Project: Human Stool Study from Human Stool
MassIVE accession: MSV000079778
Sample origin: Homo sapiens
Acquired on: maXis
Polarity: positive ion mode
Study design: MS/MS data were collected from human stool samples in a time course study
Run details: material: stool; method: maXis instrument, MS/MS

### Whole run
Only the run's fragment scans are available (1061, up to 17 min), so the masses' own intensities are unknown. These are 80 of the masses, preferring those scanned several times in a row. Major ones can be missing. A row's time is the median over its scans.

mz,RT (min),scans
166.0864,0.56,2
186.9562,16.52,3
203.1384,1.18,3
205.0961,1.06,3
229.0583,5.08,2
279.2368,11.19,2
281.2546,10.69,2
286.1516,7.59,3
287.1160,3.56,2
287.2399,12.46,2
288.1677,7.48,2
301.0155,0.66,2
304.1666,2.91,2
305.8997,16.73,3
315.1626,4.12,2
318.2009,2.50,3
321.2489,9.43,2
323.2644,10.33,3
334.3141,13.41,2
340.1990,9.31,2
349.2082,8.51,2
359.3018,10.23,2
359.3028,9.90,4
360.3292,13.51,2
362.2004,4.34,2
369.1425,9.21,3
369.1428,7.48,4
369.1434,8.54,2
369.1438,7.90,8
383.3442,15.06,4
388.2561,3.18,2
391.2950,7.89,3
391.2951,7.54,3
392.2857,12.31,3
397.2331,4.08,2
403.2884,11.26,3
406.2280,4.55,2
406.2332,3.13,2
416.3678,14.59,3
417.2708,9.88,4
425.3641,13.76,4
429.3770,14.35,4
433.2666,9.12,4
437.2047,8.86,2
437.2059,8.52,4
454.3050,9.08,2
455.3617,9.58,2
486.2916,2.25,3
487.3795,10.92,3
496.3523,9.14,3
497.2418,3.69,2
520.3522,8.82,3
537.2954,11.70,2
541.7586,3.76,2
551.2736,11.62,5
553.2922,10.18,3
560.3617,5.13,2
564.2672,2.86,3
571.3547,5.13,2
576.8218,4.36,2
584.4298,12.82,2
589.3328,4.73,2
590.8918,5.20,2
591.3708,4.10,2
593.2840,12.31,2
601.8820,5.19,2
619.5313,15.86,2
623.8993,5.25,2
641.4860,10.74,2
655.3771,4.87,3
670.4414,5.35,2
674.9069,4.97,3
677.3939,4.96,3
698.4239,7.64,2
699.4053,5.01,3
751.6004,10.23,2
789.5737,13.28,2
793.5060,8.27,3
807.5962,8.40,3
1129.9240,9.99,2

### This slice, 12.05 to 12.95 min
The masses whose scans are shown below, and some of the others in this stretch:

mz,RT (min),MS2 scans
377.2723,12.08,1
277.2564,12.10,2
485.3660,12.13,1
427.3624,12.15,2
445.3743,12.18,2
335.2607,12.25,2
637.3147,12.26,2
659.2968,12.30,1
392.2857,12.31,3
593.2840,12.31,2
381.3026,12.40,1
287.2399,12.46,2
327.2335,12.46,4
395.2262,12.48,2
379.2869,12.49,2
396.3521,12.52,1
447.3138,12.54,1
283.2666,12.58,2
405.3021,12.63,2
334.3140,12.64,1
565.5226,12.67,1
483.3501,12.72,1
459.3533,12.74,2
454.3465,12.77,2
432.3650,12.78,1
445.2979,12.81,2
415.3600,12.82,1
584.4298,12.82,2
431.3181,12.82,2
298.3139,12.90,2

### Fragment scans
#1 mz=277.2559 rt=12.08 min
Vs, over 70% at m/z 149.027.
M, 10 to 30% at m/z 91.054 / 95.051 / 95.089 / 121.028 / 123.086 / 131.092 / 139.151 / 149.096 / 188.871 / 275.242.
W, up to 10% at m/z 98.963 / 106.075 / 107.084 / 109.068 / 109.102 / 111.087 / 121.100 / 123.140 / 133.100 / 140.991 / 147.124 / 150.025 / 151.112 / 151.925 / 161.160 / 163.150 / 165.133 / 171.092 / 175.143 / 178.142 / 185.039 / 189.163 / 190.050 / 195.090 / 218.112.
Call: Ion formula probably C19H33O+. This scan alone may not settle the call. Some main peaks are unassigned, so the spectrum may be mixed.

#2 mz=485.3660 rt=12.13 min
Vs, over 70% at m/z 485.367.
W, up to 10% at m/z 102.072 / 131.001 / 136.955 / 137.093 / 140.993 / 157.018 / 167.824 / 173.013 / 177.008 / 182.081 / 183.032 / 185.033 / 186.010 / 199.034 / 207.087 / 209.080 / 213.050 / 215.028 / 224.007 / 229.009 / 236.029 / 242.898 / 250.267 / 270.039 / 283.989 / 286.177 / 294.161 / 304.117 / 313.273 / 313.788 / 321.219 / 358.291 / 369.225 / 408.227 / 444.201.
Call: Ion formula probably C31H49O4+. This scan alone may not settle the call.

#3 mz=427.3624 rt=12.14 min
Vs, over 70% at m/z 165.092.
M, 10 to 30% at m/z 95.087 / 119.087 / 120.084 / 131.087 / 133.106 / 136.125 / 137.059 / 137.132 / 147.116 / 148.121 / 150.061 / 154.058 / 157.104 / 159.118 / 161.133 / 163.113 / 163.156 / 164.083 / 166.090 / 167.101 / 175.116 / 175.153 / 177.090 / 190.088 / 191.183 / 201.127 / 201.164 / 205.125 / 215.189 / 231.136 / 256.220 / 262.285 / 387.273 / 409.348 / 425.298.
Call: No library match. Candidate ion formulas, none certain: C23H47N4O3+, score 0.11. Small ions: 163.156 C6H19N4O+, 95.087 C7H11+.

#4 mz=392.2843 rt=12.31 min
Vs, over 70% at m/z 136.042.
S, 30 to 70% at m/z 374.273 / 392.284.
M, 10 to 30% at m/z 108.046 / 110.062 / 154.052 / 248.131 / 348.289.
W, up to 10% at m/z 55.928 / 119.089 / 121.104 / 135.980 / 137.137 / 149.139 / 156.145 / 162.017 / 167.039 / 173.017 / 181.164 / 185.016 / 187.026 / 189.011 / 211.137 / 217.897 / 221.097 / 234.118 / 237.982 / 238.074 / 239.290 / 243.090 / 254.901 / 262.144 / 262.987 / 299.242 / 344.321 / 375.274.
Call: Ion formula probably C23H38NO4+. This scan alone may not settle the call. Some main peaks are unassigned, so the spectrum may be mixed.

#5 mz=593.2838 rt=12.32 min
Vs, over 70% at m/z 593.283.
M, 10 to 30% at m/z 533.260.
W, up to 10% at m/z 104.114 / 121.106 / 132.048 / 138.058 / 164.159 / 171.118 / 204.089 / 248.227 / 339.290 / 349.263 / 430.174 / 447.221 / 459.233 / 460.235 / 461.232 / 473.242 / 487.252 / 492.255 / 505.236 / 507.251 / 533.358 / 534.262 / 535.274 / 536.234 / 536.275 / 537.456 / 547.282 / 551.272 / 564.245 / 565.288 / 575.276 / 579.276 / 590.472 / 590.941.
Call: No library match. Candidate ion formulas, none certain: C33H41N2O8+, score 0.15; C26H46N2O11P+, score 0.12. Precursor loses CO to 565.288, C2H4O2 to 533.260.

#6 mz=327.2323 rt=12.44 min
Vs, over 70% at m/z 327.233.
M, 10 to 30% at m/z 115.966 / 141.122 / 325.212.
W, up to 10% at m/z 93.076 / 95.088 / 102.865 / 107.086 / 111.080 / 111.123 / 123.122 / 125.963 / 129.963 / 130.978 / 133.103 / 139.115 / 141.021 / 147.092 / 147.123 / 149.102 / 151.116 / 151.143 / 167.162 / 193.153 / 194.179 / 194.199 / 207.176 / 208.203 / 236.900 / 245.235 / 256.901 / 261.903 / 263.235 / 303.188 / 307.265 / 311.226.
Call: Ion formula probably C20H32NaO2+. This scan alone may not settle the call.

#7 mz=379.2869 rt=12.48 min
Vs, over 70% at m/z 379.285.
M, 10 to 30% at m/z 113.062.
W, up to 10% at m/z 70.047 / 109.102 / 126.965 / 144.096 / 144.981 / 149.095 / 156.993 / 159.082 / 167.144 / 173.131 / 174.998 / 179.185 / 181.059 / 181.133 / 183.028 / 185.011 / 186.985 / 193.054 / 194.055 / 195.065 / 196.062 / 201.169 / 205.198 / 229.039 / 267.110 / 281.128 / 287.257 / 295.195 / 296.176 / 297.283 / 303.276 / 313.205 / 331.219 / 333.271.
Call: Ion formula probably C23H39O4+. This scan alone may not settle the call.

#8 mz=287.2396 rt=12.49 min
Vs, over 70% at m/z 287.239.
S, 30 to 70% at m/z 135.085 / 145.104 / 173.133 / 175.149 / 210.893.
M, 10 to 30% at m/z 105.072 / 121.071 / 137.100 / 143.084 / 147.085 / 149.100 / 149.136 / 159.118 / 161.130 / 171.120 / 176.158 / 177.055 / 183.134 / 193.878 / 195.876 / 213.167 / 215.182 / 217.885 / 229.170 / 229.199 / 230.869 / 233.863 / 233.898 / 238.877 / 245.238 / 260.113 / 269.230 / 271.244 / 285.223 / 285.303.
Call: Composition C20H31O+; not identified further. This scan alone may not settle the call. Some main peaks are unassigned, so the spectrum may be mixed.

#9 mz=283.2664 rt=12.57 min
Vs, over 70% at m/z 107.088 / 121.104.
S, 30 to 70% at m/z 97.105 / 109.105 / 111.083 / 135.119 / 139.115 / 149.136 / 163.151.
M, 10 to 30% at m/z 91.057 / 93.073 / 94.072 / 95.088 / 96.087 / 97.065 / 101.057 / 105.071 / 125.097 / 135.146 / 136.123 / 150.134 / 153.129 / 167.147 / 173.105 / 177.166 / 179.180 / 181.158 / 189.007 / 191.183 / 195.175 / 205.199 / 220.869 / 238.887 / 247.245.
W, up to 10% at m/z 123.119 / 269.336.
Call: Composition C18H35O2+; not identified further. This scan alone may not settle the call. Some main peaks are unassigned, so the spectrum may be mixed.

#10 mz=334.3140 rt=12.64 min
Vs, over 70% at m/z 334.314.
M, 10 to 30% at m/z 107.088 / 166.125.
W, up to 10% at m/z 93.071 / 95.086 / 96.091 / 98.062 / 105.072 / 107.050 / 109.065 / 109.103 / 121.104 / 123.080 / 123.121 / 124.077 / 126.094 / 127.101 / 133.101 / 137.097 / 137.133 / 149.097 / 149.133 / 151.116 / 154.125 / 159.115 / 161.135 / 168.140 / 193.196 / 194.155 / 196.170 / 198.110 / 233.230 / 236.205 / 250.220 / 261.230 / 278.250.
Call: Ion formula probably C22H40NO+. This scan alone may not settle the call.
Peak formulas, by exact mass:
  93.071 = C7H9+
  95.086 = C7H11+
  98.062 = C5H8NO+
  107.050 = C7H7O+
  109.065 = C7H9O+
  109.103 = C8H13+
  123.080 = C8H11O+
  124.077 = C7H10NO+
  133.101 = C10H13+
  137.097 = C9H13O+
  137.133 = C10H17+
  149.097 = C10H13O+
  149.133 = C11H17+
  159.115 = C12H15+
  168.140 = C10H18NO+
  193.196 = C14H25+
  194.155 = C12H20NO+
  196.170 = C12H22NO+
  278.250 = C18H32NO+ (C4H8 lost)
  334.314 = precursor

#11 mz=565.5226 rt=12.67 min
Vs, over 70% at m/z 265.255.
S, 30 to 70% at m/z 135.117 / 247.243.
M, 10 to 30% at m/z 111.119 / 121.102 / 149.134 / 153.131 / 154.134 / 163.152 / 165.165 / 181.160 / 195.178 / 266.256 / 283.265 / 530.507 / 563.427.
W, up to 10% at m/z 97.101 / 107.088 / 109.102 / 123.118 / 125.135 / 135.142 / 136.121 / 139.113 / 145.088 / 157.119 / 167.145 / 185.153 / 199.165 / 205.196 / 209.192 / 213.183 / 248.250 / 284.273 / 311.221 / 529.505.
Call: Ion formula probably C36H69O4+. Class: Fatty Acyls. This scan alone may not settle the call.
Peak formulas, by exact mass:
  97.101 = C7H13+
  109.102 = C8H13+
  111.119 = C8H15+
  121.102 = C9H13+
  123.118 = C9H15+
  135.117 = C10H15+
  139.113 = C9H15O+
  149.134 = C11H17+
  165.165 = C12H21+
  167.145 = C11H19O+
  181.160 = C12H21O+
  185.153 = C11H21O2+
  205.196 = C15H25+
  209.192 = C14H25O+
  213.183 = C13H25O2+
  247.243 = C18H31+
  265.255 = C18H33O+
  283.265 = C18H35O2+
  311.221 = C18H31O4+

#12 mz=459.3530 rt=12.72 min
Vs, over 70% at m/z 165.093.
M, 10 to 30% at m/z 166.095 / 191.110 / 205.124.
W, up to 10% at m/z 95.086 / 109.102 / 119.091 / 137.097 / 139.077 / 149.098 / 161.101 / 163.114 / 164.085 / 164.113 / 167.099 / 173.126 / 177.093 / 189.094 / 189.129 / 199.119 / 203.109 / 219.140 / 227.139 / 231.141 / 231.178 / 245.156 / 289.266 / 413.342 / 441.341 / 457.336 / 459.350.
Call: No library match. Candidate ion formulas, none certain: C26H51O4S+, score 0.10. Small ions: 109.102 C8H13+.

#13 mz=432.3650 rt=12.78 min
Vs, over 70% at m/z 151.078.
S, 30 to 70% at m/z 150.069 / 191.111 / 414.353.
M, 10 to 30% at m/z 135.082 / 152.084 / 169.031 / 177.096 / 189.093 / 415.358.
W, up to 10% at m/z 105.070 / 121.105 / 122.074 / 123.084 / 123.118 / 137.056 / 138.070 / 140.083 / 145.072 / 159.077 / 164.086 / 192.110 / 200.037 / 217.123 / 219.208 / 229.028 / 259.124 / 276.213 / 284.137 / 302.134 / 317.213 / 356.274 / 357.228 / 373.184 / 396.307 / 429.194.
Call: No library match. No formula scored well. Precursor loses H2O to 414.353. Small ions: 123.118 C9H15+.

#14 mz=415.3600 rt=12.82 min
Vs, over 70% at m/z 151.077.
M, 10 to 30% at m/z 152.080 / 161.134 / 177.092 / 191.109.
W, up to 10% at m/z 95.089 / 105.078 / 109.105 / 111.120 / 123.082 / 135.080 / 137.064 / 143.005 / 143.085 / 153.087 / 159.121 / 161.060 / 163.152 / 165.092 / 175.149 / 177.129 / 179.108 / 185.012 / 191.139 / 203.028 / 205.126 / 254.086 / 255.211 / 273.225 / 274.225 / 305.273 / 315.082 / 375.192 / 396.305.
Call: Ion formula probably C28H47O2+. Class: Prenol lipids.
Structure candidates for C28H46O2 [M+H]+, most likely first:
  CC(C)=CCCC(C)CCCC(C)CCCC1(C)CCc2cc(O)c(C)c(C)c2O1, p=27%
  CC(C)=CCCC(C)CCCC(C)CCCC1(C)CCc2c(C)c(O)cc(C)c2O1, p=13%
  something else, p=60%
Peak formulas, by exact mass:
  123.082 = C8H11O+
  135.080 = C9H11O+
  151.077 = C9H11O2+
  161.060 = C10H9O2+
  161.134 = C12H17+
  165.092 = C10H13O2+
  177.092 = C11H13O2+
  191.109 = C12H15O2+

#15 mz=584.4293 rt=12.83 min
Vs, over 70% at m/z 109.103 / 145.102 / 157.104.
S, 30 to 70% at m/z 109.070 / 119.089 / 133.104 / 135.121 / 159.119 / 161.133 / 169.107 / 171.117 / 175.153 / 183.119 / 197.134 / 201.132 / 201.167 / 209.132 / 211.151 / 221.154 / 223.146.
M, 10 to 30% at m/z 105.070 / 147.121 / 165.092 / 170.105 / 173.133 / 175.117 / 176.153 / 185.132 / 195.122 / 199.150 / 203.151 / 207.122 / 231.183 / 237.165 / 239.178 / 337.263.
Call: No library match. No formula scored well. Small ions: 109.103 C8H13+.

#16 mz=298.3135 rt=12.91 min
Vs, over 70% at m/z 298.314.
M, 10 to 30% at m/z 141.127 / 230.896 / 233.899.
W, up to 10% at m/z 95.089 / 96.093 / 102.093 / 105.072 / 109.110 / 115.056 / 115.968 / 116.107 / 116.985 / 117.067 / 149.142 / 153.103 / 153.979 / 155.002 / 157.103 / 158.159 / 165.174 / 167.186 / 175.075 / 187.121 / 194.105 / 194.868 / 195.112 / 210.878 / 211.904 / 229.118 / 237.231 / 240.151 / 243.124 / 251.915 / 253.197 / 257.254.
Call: Ion formula probably C19H40NO+. This scan alone may not settle the call.

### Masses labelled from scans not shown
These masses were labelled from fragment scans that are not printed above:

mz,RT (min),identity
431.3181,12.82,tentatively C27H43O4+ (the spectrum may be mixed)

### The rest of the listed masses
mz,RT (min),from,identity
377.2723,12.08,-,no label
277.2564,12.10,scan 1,tentatively C19H33O+ (the spectrum may be mixed)
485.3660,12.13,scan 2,tentatively C31H49O4+
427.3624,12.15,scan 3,no label
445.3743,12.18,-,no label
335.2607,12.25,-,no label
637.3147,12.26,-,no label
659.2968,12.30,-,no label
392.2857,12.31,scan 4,tentatively C23H38NO4+ (the spectrum may be mixed)
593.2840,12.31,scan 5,no label
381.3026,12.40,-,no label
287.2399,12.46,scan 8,probably C20H31O+ (the spectrum may be mixed)
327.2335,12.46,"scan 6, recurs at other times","tentatively C20H32NaO2+ (perhaps background, or a peak's tail)"
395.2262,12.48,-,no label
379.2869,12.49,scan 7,tentatively C23H39O4+
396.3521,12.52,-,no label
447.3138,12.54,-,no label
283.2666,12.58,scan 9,probably C18H35O2+ (the spectrum may be mixed)
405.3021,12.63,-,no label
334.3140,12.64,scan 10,tentatively C22H40NO+
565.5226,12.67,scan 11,tentatively C36H69O4+
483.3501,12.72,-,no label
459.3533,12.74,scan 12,no label
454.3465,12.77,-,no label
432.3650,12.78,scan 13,no label
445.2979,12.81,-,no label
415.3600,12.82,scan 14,tentatively C28H47O2+
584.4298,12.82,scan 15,no label
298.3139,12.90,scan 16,tentatively C19H40NO+